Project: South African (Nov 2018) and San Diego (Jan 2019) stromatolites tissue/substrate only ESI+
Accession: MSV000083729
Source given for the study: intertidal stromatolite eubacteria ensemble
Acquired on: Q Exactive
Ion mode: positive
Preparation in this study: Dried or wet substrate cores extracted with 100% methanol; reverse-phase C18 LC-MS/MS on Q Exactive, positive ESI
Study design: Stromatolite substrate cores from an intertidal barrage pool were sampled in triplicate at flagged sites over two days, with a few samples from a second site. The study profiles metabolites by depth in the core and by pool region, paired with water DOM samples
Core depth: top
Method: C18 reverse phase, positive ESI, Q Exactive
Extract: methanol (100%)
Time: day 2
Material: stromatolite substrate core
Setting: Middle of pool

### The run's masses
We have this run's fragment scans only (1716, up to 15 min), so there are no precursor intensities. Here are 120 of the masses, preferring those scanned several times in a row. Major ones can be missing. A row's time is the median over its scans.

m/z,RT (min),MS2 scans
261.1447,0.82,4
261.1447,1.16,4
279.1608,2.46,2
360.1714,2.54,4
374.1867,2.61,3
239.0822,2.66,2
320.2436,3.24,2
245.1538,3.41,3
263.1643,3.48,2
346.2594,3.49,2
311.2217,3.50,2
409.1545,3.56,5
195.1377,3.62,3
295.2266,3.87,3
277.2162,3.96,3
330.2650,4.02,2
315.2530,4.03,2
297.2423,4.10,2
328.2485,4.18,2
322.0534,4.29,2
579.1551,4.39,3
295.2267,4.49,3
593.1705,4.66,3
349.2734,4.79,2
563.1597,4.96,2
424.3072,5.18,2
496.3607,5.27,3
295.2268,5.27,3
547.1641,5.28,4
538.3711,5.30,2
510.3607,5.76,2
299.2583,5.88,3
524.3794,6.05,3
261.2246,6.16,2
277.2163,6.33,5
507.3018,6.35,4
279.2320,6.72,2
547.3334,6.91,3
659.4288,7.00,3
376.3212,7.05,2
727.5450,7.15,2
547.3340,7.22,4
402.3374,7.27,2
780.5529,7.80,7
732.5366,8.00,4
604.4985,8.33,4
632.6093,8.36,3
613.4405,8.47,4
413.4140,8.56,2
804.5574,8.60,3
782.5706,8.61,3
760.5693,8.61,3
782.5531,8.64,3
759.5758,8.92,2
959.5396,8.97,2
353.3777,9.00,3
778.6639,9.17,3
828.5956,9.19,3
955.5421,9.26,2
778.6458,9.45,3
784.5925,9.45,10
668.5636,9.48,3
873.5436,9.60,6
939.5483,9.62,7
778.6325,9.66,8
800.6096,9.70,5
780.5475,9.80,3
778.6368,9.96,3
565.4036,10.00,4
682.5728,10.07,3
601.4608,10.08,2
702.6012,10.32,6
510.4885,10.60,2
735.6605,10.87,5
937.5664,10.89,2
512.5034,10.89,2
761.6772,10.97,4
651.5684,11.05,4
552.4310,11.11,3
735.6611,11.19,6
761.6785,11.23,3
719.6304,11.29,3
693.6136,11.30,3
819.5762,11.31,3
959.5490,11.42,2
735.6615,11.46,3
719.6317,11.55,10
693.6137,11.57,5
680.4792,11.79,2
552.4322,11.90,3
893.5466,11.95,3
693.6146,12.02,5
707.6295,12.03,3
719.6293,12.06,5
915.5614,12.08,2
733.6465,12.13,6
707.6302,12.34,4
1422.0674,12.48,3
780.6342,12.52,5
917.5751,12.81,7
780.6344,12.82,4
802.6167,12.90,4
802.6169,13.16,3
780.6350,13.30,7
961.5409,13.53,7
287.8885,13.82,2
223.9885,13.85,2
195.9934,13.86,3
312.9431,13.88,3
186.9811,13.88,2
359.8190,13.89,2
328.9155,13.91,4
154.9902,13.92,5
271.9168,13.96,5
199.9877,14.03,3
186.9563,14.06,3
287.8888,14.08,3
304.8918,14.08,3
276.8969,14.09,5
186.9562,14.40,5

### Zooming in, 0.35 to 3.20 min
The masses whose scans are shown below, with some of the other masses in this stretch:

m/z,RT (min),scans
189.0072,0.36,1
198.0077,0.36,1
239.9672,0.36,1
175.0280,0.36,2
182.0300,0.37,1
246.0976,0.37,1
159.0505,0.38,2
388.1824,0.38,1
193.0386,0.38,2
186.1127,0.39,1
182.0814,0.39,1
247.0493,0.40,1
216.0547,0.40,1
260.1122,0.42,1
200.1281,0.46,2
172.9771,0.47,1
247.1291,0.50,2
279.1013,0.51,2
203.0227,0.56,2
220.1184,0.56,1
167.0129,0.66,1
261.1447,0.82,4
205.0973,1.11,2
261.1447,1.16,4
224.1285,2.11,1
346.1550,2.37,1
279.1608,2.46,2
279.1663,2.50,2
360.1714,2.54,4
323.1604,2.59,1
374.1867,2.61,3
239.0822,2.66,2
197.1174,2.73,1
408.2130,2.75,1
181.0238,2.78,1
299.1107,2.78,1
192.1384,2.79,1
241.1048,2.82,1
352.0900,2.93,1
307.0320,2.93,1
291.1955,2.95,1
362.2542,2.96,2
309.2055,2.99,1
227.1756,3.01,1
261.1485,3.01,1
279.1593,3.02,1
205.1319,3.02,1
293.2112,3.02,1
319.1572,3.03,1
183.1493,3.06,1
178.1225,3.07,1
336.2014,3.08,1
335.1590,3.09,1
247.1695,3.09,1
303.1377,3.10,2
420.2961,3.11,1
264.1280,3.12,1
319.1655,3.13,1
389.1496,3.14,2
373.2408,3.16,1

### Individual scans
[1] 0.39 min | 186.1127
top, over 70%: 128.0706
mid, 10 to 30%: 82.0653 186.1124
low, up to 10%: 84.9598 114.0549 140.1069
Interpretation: Likely formula C9H15NO3 ([M+H]+, ion C9H16NO3+). (p = 0.98). Likely class: Carboxylic acids and derivatives.
Assigned peaks:
  82.0653 C5H8N+
  114.0549 C5H8NO2+ loss of C4H8O
  128.0706 C6H10NO2+ loss of C3H6O
  186.1124 C9H16NO3+ precursor

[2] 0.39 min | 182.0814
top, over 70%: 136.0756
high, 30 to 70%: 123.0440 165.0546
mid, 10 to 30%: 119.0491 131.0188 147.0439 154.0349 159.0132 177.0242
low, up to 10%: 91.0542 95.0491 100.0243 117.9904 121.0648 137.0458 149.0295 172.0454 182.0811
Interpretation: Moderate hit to Tyrosine, NC(Cc1ccc(O)cc1)C(=O)O; C9H11NO3 as [M+H]+. The formula is firmer than the structure. (Organic acids and derivatives / Carboxylic acids and derivatives).
Assigned peaks:
  91.0542 C7H7+ loss of C2H5NO3
  95.0491 C6H7O+ loss of C3H5NO2
  119.0491 C8H7O+ loss of CH5NO2
  121.0648 C8H9O+ loss of CH3NO2
  123.0440 C7H7O2+ loss of C2H5NO
  136.0756 C8H10NO+ loss of CH2O2
  147.0439 C9H7O2+ loss of H2O + NH3
  165.0546 C9H9O3+ loss of NH3
  182.0811 C9H12NO3+ precursor

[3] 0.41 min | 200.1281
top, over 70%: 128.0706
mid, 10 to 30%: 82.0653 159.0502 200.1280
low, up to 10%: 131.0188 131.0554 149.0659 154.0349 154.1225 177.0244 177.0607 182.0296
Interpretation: Likely formula C10H17NO3 ([M+H]+, ion C10H18NO3+). (p = 0.94). Likely class: Carboxylic acids and derivatives.
Chance of each structure for C10H17NO3 [M+H]+:
  CCC(=O)CC1CCCC(C(=O)O)N1 (in silico): 0.17
  something else: 0.83
Assigned peaks:
  82.0653 C5H8N+
  128.0706 C6H10NO2+ loss of C4H8O
  154.1225 C9H16NO+ loss of CH2O2
  200.1280 C10H18NO3+ precursor

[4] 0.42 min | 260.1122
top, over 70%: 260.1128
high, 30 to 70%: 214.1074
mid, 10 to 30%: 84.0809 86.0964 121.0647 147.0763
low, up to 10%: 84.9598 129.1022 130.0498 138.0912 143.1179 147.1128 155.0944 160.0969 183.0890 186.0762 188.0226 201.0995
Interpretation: Likely formula C11H17NO6 ([M+H]+, ion C11H18NO6+). (p = 0.94). Likely class: Carboxylic acids and derivatives.
Chance of each structure for C11H17NO6 [M+H]+:
  COC1=C(NC(C)C(=O)O)CC(O)(CO)CC1=O: 0.21
  COC1=C(N(C)CC(=O)O)CC(O)(CO)CC1=O (in silico): 0.03
  something else: 0.76
Assigned peaks:
  84.0809 C5H10N+
  86.0964 C5H12N+
  121.0647 C8H9O+
  130.0498 C5H8NO3+
  138.0912 C8H12NO+
  160.0969 C7H14NO3+
  183.0890 C9H13NO3+•
  186.0762 C8H12NO4+ loss of C3H6O2
  214.1074 C10H16NO4+ loss of CH2O2
  260.1128 C11H18NO6+ precursor

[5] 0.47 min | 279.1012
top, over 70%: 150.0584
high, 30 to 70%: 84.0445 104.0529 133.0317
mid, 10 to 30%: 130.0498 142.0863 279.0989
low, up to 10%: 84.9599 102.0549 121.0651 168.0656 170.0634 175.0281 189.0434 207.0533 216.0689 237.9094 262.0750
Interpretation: Neutral formula C10H18N2O5S ([M+H]+); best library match gamma-Glutamylmethionine, SMILES CSCCC(NC(=O)CCC(N)C(=O)O)C(=O)O. No standard was run, so an isomer is possible. Compound class: Carboxylic acids and derivatives.
Assigned peaks:
  84.0445 C4H6NO+
  102.0549 C4H8NO2+ (piece *CCC(N)C(=O)O)
  104.0529 C4H10NS+
  130.0498 C5H8NO3+ (piece *C(=O)CCC(N)C(=O)O)
  133.0317 C5H9O2S+ (piece *C(CCSC)C(=O)O)
  150.0584 C5H12NO2S+ (piece *NC(CCSC)C(=O)O)
  168.0656 C8H10NO3+
  170.0634 C8H12NOS+
  216.0689 C9H14NO3S+ loss of CH5NO2
  262.0750 C10H16NO5S+ loss of NH3
  279.0989 C10H19N2O5S+ precursor

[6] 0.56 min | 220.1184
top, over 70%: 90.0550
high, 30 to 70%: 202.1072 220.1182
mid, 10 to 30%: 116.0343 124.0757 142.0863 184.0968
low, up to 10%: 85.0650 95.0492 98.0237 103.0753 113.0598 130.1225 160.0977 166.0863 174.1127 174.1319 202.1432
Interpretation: Neutral formula C9H17NO5 ([M+H]+); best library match pantothenic acid, SMILES CC(C)(CO)C(O)C(=O)NCCC(=O)O. (Organooxygen compounds).
Assigned peaks:
  85.0650 C5H9O+
  90.0550 C3H8NO2+
  95.0492 C6H7O+
  98.0237 C4H4NO2+
  103.0753 C5H11O2+ (piece *C(O)C(C)(C)CO)
  113.0598 C6H9O2+
  116.0343 C4H6NO3+ (piece *C(=O)NCCC(=O)O)
  124.0757 C7H10NO+
  142.0863 C7H12NO2+ loss of C2H6O3
  160.0977 C7H14NO3+ (piece *CNC(=O)C(O)C(C)(C)CO)
  166.0863 C9H12NO2+ loss of 3 H2O
  174.1127 C8H16NO3+ loss of CH2O2
  184.0968 C9H14NO3+ loss of 2 H2O
  202.1072 C9H16NO4+ loss of H2O
  220.1182 C9H18NO5+ precursor

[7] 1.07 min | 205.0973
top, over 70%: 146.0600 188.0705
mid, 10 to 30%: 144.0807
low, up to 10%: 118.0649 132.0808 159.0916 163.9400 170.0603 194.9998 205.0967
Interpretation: Neutral formula C11H12N2O2 ([M+H]+); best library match Tryptophan, SMILES NC(Cc1c[nH]c2ccccc12)C(=O)O. Alternative with the same formula: O=C(O)CNCc1c[nH]c2ccccc12. (Organoheterocyclic compounds > Indoles and derivatives).
Assigned peaks:
  118.0649 C8H8N+ loss of C3H5NO2
  132.0808 C9H10N+ loss of C2H3NO2
  144.0807 C10H10N+ loss of CH3NO2
  146.0600 C9H8NO+ loss of C2H5NO
  159.0916 C10H11N2+ loss of CH2O2
  170.0603 C11H8NO+ loss of H2O + NH3
  188.0705 C11H10NO2+ loss of NH3
  205.0967 C11H13N2O2+ precursor

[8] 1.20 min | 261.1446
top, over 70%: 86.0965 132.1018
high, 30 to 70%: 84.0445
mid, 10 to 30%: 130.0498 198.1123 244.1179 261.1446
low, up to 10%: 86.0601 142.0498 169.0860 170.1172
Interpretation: gamma-Glutamylleucine, C11H20N2O5, [M+H]+, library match (level 2). SMILES NC(CCC(=O)NC(CC(C)C)C(=O)O)C(=O)O Isomers are not excluded. (Organic acids and derivatives / Carboxylic acids and derivatives).
Assigned peaks:
  84.0445 C4H6NO+
  86.0601 C4H8NO+
  86.0965 C5H12N+
  130.0498 C5H8NO3+
  132.1018 C6H14NO2+
  142.0498 C6H8NO3+
  169.0860 C9H13O3+ loss of C2H8N2O2
  170.1172 C9H16NO2+ loss of C2H5NO3
  198.1123 C10H16NO3+ loss of CH5NO2
  244.1179 C11H18NO5+ loss of NH3
  261.1446 C11H21N2O5+ precursor

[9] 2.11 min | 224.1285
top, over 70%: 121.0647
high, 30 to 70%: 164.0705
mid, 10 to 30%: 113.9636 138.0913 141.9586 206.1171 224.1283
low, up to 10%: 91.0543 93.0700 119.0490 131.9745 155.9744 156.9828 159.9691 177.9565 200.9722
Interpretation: Composition C12H18NO3+; not identified further. (p = 0.98).
Assigned peaks:
  119.0490 C8H7O+
  121.0647 C8H9O+
  138.0913 C8H12NO+ loss of C4H6O2
  164.0705 C9H10NO2+ loss of C3H8O
  206.1171 C12H16NO2+ loss of H2O
  224.1283 C12H18NO3+ precursor

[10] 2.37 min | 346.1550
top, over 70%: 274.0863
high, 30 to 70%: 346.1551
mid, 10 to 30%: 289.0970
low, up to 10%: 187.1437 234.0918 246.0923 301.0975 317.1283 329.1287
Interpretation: Likely formula C21H19N3O2 ([M+H]+, ion C21H20N3O2+). (p = 0.72).
Assigned peaks:
  246.0923 C17H12NO+
  274.0863 C18H12NO2+ loss of C3H8N2
  289.0970 C18H13N2O2+ loss of C3H7N
  329.1287 C21H17N2O2+ loss of NH3
  346.1551 C21H20N3O2+ precursor

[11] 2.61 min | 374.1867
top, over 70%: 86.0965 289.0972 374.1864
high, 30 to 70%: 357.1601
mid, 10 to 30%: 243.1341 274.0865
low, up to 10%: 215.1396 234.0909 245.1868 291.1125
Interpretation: The ion is best explained as C23H24N3O2+.
Assigned peaks:
  86.0965 C5H12N+
  274.0865 C18H12NO2+
  289.0972 C18H13N2O2+ loss of C5H11N
  291.1125 C18H15N2O2+ loss of C5H9N
  357.1601 C23H21N2O2+ loss of NH3
  374.1864 C23H24N3O2+ precursor

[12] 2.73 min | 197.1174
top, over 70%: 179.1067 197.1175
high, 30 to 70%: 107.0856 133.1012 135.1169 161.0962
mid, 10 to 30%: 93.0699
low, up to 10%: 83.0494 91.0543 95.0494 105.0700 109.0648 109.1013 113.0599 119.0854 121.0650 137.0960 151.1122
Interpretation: Neutral formula C11H16O3 ([M+H]+); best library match Loliolide, SMILES CC1(C)CC(O)CC2(C)OC(=O)C=C12. Class: Benzofurans.
Assigned peaks:
  83.0494 C5H7O+
  91.0543 C7H7+
  93.0699 C7H9+
  95.0494 C6H7O+
  105.0700 C8H9+ loss of C3H8O3
  107.0856 C8H11+ loss of C3H6O3
  109.0648 C7H9O+ loss of C4H8O2
  109.1013 C8H13+ loss of C3H4O3
  113.0599 C6H9O2+ loss of C5H8O
  119.0854 C9H11+ loss of C2H6O3
  121.0650 C8H9O+ loss of C3H8O2
  133.1012 C10H13+ loss of CH2O2 + H2O
  135.1169 C10H15+ loss of CH2O3
  137.0960 C9H13O+ loss of C2H4O2
  151.1122 C10H15O+ loss of CH2O2
  161.0962 C11H13O+ loss of 2 H2O
  179.1067 C11H15O2+ loss of H2O
  197.1175 C11H17O3+ precursor

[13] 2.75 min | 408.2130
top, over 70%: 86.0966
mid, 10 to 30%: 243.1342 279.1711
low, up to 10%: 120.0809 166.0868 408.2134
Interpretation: Likely formula C20H29N3O6 ([M+H]+, ion C20H30N3O6+). (p = 1.00). Likely class: Carboxylic acids and derivatives.
Chance of each structure for C20H29N3O6 [M+H]+:
  CC(C)CC(NC(=O)CCC(N)C(=O)O)C(=O)NC(Cc1ccccc1)C(=O)O (in silico): 0.20
  CCC(C)C(NC(=O)CCC(N)C(=O)O)C(=O)NC(Cc1ccccc1)C(=O)O: 0.12
  something else: 0.68
Assigned peaks:
  86.0966 C5H12N+
  120.0809 C8H10N+
  166.0868 C9H12NO2+
  243.1342 C11H19N2O4+
  279.1711 C15H23N2O3+
  408.2134 C20H30N3O6+ precursor

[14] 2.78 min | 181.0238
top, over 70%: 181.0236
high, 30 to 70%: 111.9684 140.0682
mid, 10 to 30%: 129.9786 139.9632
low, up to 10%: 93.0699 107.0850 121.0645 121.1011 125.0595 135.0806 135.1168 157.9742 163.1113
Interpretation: No annotation.

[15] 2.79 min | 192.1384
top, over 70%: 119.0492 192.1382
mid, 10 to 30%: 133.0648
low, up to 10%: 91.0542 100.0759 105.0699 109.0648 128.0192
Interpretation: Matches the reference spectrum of DEET. Formula C12H17NO, ion [M+H]+, structure CCN(CC)C(=O)c1cccc(C)c1. Compound class: Benzenoids > Benzene and substituted derivatives.
Assigned peaks:
  91.0542 C7H7+ (piece *c1cccc(C)c1)
  100.0759 C5H10NO+ (piece *C(=O)N(CC)CC)
  105.0699 C8H9+ loss of C4H9NO
  109.0648 C7H9O+ loss of C5H9N
  119.0492 C8H7O+ (piece *C(=O)c1cccc(C)c1)
  133.0648 C9H9O+ loss of C3H9N
  192.1382 C12H18NO+ precursor

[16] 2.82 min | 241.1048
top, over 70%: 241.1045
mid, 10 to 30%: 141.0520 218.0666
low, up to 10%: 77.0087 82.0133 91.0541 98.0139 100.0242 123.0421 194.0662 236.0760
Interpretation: Composition C10H18NaO5+; not identified further. This ion alone may not settle the call.

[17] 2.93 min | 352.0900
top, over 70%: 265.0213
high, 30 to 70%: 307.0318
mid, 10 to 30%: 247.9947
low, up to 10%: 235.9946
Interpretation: Neutral losses: C2H7N to 307.0318. Ranked ion formulas (unconfirmed): C11H19N3O8P+, score 0.36; C16H15N3NaO5+, score 0.19.

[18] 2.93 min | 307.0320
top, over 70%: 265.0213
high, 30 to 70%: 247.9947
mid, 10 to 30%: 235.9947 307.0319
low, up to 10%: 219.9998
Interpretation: Tentative composition C12H11N4O2S2+. (p = 0.54).
Assigned peaks:
  219.9998 C9H6N3S2+ loss of C3H5NO2
  235.9947 C9H6N3OS2+ loss of C3H5NO
  247.9947 C10H6N3OS2+ loss of C2H5NO
  265.0213 C10H9N4OS2+ loss of C2H2O
  307.0319 C12H11N4O2S2+ precursor

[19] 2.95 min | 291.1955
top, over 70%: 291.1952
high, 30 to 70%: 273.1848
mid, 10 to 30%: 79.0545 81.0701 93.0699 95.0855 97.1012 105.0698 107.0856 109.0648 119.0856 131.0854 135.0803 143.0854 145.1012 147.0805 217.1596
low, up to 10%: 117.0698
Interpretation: Composition C18H27O3+; not identified further. (p = 1.00).
Assigned peaks:
  79.0545 C6H7+
  81.0701 C6H9+
  93.0699 C7H9+
  95.0855 C7H11+
  97.1012 C7H13+
  105.0698 C8H9+
  107.0856 C8H11+
  109.0648 C7H9O+
  117.0698 C9H9+
  119.0856 C9H11+
  131.0854 C10H11+
  135.0803 C9H11O+
  143.0854 C11H11+
  145.1012 C11H13+
  147.0805 C10H11O+
  217.1596 C15H21O+ loss of C3H6O2
  273.1848 C18H25O2+ loss of H2O
  291.1952 C18H27O3+ precursor

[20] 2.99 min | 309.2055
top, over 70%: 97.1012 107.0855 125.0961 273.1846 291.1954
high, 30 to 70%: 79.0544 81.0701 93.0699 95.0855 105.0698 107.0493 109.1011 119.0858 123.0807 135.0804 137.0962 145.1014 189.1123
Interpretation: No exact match. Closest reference: FA 18:2;O3 ([M+H-H2O]+ 311.2217), shifted by -2.0157 (-H2). Ion formula C18H29O4+. Treat the relationship as a lead only.
Assigned peaks:
  79.0544 C6H7+
  81.0701 C6H9+
  93.0699 C7H9+
  95.0855 C7H11+
  97.1012 C7H13+
  105.0698 C8H9+
  107.0493 C7H7O+
  107.0855 C8H11+
  109.1011 C8H13+
  119.0858 C9H11+
  123.0807 C8H11O+
  125.0961 C8H13O+
  135.0804 C9H11O+
  137.0962 C9H13O+
  145.1014 C11H13+
  273.1846 C18H25O2+ loss of 2 H2O
  291.1954 C18H27O3+ loss of H2O

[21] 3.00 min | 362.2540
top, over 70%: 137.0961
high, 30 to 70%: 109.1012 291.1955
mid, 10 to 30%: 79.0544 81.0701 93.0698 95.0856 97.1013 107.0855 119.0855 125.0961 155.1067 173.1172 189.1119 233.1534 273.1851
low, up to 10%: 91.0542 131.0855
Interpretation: Likely formula C18H32O6 ([M+NH4]+, ion C18H36NO6+). (p = 0.94).
Chance of each structure for C18H32O6 [M+NH4]+:
  delta14-10-PhytoF, CCC(O)C=CC1OC(C(O)CCCCCCCC(=O)O)CC1O: 0.13
  delta14-9-PhytoF, CCC(O)C=CC(O)C1CC(O)C(CCCCCCCC(=O)O)O1: 0.09
  delta10-13-PhytoF, CCC1OC(C(O)C=CC(O)CCCCCCCC(=O)O)CC1O: 0.04
  FA 18:2+4O, CCC(O)C1CC(O)C(C=CC(O)CCCCCCCC(=O)O)O1: 0.04
  something else: 0.70
Assigned peaks:
  79.0544 C6H7+
  81.0701 C6H9+
  91.0542 C7H7+
  93.0698 C7H9+
  95.0856 C7H11+
  97.1013 C7H13+
  107.0855 C8H11+
  109.1012 C8H13+
  119.0855 C9H11+
  125.0961 C8H13O+
  131.0855 C10H11+
  137.0961 C9H13O+
  155.1067 C9H15O2+
  173.1172 C9H17O3+
  189.1119 C9H17O4+
  233.1534 C15H21O2+
  273.1851 C18H25O2+
  291.1955 C18H27O3+

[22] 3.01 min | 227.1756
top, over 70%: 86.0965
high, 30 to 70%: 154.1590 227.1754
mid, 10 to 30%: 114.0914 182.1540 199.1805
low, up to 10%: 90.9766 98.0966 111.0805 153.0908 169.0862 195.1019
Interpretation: Tentatively Cyclo(L-leucyl-leucyl), CC(C)CC1NC(=O)C(CC(C)C)NC1=O or a related isomer (C12H22N2O2, [M+H]+). (p = 0.50). Likely class: Carboxylic acids and derivatives.
Assigned peaks:
  86.0965 C5H12N+
  114.0914 C6H12NO+
  154.1590 C10H20N+ loss of C2H3NO2
  182.1540 C11H20NO+ loss of CH3NO
  199.1805 C11H23N2O+ loss of CO
  227.1754 C12H23N2O2+ precursor

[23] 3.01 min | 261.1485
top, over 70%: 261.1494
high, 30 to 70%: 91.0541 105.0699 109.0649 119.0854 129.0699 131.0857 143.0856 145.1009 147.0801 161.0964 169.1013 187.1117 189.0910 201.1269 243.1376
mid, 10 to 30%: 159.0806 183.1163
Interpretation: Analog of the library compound (CCCCC=CC=CC1=C(C=CCCCCC(=O)O)CCC1=O); mass difference -56.0626, -C4H8. Likely C16H20O3, observed as [M+H]+. The formula is firmer than the structure.
Assigned peaks:
  91.0541 C7H7+
  105.0699 C8H9+
  119.0854 C9H11+
  129.0699 C10H9+
  131.0857 C10H11+
  143.0856 C11H11+
  145.1009 C11H13+
  147.0801 C10H11O+
  159.0806 C11H11O+
  161.0964 C11H13O+
  169.1013 C13H13+ loss of C3H8O3
  183.1163 C14H15+ loss of C2H6O3
  187.1117 C13H15O+ loss of C3H6O2
  201.1269 C14H17O+ loss of C2H4O2
  243.1376 C16H19O2+ loss of H2O
  261.1494 C16H21O3+ precursor

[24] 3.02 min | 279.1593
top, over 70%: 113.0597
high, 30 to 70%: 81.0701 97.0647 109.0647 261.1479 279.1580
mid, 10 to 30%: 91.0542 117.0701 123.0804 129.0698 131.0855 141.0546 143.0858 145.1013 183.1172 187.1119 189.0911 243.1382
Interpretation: Composition C16H23O4+; not identified further. (p = 1.00).
Assigned peaks:
  81.0701 C6H9+
  91.0542 C7H7+
  97.0647 C6H9O+
  109.0647 C7H9O+
  113.0597 C6H9O2+
  117.0701 C9H9+
  123.0804 C8H11O+
  129.0698 C10H9+
  131.0855 C10H11+
  141.0546 C7H9O3+
  143.0858 C11H11+
  145.1013 C11H13+
  183.1172 C14H15+
  187.1119 C13H15O+ loss of C3H8O3
  189.0911 C12H13O2+ loss of C4H10O2
  243.1382 C16H19O2+ loss of 2 H2O
  261.1479 C16H21O3+ loss of H2O
  279.1580 C16H23O4+ precursor

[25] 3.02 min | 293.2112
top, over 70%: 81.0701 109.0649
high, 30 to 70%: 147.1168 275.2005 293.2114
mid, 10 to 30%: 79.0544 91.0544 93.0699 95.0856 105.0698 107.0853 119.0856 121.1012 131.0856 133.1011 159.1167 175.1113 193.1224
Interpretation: Composition C18H29O3+; not identified further. (p = 1.00). Likely class: Fatty Acyls.
Assigned peaks:
  79.0544 C6H7+
  81.0701 C6H9+
  91.0544 C7H7+
  93.0699 C7H9+
  95.0856 C7H11+
  105.0698 C8H9+
  107.0853 C8H11+
  109.0649 C7H9O+
  119.0856 C9H11+
  121.1012 C9H13+
  131.0856 C10H11+
  133.1011 C10H13+
  147.1168 C11H15+
  159.1167 C12H15+
  175.1113 C12H15O+
  193.1224 C12H17O2+
  275.2005 C18H27O2+ loss of H2O
  293.2114 C18H29O3+ precursor

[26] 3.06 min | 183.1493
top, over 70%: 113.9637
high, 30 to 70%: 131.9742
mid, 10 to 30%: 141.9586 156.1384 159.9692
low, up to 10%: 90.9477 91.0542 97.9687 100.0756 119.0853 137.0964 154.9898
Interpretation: Tentative composition C10H19N2O+. A better scan would help confirm this. Much of the strong signal is not assigned to this ion.

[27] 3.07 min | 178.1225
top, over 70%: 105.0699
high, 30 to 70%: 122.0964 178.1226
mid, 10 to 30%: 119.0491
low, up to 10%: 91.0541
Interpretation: Composition C11H16NO+; not identified further. (p = 1.00). Likely class: Benzene and substituted derivatives.
Assigned peaks:
  91.0541 C7H7+ loss of C4H9NO
  105.0699 C8H9+ loss of C3H7NO
  119.0491 C8H7O+ loss of C3H9N
  122.0964 C8H12N+ loss of C3H4O
  178.1226 C11H16NO+ precursor

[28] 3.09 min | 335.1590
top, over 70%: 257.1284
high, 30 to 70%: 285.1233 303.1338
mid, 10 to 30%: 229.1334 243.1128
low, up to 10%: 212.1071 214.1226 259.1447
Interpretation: Likely formula C17H22N2O5 ([M+H]+, ion C17H23N2O5+). (p = 0.93).
Assigned peaks:
  229.1334 C14H17N2O+
  243.1128 C14H15N2O2+ loss of C3H8O3
  257.1284 C15H17N2O2+ loss of C2H6O3
  259.1447 C15H19N2O2+ loss of C2H4O3
  285.1233 C16H17N2O3+
  303.1338 C16H19N2O4+ loss of CH4O

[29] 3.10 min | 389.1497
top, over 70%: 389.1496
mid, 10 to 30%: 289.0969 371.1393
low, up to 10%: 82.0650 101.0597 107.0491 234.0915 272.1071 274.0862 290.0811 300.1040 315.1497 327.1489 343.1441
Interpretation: Composition C23H21N2O4+; not identified further. (p = 0.98).
Assigned peaks:
  82.0650 C5H8N+
  234.0915 C16H12NO+
  272.1071 C19H14NO+
  274.0862 C18H12NO2+
  289.0969 C18H13N2O2+
  290.0811 C18H12NO3+ loss of C5H9NO
  315.1497 C21H19N2O+ loss of C2H2O3
  327.1489 C22H19N2O+ loss of CH2O3
  343.1441 C22H19N2O2+ loss of CH2O2
  371.1393 C23H19N2O3+ loss of H2O
  389.1496 C23H21N2O4+ precursor

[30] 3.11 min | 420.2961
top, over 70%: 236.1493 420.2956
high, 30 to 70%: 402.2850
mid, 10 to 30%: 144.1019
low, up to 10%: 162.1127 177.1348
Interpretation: Neutral losses: H2O to 402.2850. Ranked ion formulas (unconfirmed): C21H42NO7+, score 0.81. If right, neutral C21H41NO7, [M+H]+. Assuming C21H42NO7+: assigned ions: 402.2850 C21H40NO6+, 236.1493 C10H22NO5+, 144.1019 C7H14NO2+.

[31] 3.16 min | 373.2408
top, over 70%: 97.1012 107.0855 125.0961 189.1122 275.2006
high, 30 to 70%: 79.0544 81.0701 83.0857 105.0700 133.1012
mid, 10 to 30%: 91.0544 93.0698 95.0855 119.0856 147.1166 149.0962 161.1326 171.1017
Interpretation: Ranked ion formulas (unconfirmed): C20H37O4S+, score 0.57. If right, neutral C20H36O4S, [M+H]+. Assuming C20H37O4S+: fragments: 275.2006 C18H27O2+, 189.1122 C9H17O4+, 171.1017 C9H15O3+, 161.1326 C12H17+, 149.0962 C10H13O+, 147.1166 C11H15+, 133.1012 C10H13+, 125.0961 C8H13O+, 119.0856 C9H11+, 107.0855 C8H11+, 105.0700 C8H9+, 97.1012 C7H13+, 95.0855 C7H11+, 93.0698 C7H9+, 91.0544 C7H7+, 83.0857 C6H11+, 81.0701 C6H9+, 79.0544 C6H7+.

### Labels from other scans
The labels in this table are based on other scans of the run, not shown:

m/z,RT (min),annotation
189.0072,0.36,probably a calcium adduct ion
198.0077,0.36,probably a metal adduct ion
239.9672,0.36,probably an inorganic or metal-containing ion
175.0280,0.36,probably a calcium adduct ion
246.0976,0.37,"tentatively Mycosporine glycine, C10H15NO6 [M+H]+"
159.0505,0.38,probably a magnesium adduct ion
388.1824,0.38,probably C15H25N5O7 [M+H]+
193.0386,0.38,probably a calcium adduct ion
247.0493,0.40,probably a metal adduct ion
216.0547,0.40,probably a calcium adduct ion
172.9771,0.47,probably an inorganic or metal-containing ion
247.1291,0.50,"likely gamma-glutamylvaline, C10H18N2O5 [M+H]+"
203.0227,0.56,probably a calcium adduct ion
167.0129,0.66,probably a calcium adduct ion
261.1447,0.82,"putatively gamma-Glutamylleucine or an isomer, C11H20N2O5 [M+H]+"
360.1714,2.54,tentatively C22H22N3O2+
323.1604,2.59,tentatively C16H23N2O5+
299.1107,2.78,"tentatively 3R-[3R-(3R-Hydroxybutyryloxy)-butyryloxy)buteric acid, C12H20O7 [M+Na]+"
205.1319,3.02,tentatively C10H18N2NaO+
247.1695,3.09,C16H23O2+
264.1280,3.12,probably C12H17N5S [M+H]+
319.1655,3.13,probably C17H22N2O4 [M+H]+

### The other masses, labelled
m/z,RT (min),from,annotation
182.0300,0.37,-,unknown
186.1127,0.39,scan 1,probably C9H15NO3 [M+H]+
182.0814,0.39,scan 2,"tentatively Tyrosine or an isomer, C9H11NO3 [M+H]+"
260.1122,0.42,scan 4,probably C11H17NO6 [M+H]+
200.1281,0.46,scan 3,probably C10H17NO3 [M+H]+
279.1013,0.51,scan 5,"putatively gamma-Glutamylmethionine, C10H18N2O5S [M+H]+"
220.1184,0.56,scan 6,"putatively pantothenic acid, C9H17NO5 [M+H]+"
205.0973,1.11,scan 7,"putatively Tryptophan or an isomer, C11H12N2O2 [M+H]+"
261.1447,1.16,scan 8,"putatively gamma-Glutamylleucine or an isomer, C11H20N2O5 [M+H]+"
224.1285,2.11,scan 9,C12H18NO3+
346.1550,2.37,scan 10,probably C21H19N3O2 [M+H]+
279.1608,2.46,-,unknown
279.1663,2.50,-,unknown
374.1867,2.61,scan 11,C23H24N3O2+
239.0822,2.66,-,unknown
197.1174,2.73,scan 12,"putatively Loliolide, C11H16O3 [M+H]+"
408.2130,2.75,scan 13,probably C20H29N3O6 [M+H]+
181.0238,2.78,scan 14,unknown
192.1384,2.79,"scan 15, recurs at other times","putatively DEET, C12H17NO [M+H]+ (perhaps background, or a peak's tail)"
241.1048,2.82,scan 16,probably C10H18NaO5+
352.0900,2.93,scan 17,unknown
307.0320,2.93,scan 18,tentatively C12H11N4O2S2+
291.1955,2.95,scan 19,C18H27O3+
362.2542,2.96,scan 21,probably C18H32O6 [M+NH4]+
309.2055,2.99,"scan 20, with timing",probably [M+H-2H2O]+ of the molecule that gives 362.2542 (C18H32O6)
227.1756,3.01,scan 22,"tentatively Cyclo(L-leucyl-leucyl) or an isomer, C12H22N2O2 [M+H]+"
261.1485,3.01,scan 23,probably C16H20O3 [M+H]+
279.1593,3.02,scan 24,C16H23O4+
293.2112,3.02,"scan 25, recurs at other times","C18H29O3+ (perhaps background, or a peak's tail)"
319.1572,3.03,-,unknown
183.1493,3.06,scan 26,tentatively C10H19N2O+ (the spectrum may be mixed)
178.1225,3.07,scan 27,C11H16NO+
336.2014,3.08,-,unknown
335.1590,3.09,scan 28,probably C17H22N2O5 [M+H]+
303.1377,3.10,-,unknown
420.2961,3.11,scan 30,unknown
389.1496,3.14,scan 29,C23H21N2O4+
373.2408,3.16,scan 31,unknown

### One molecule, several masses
- At 2.96 min, 2 masses probably come from one molecule, C18H32O6: 362.2542 [M+NH4]+ and 309.2055 [M+H-2H2O]+.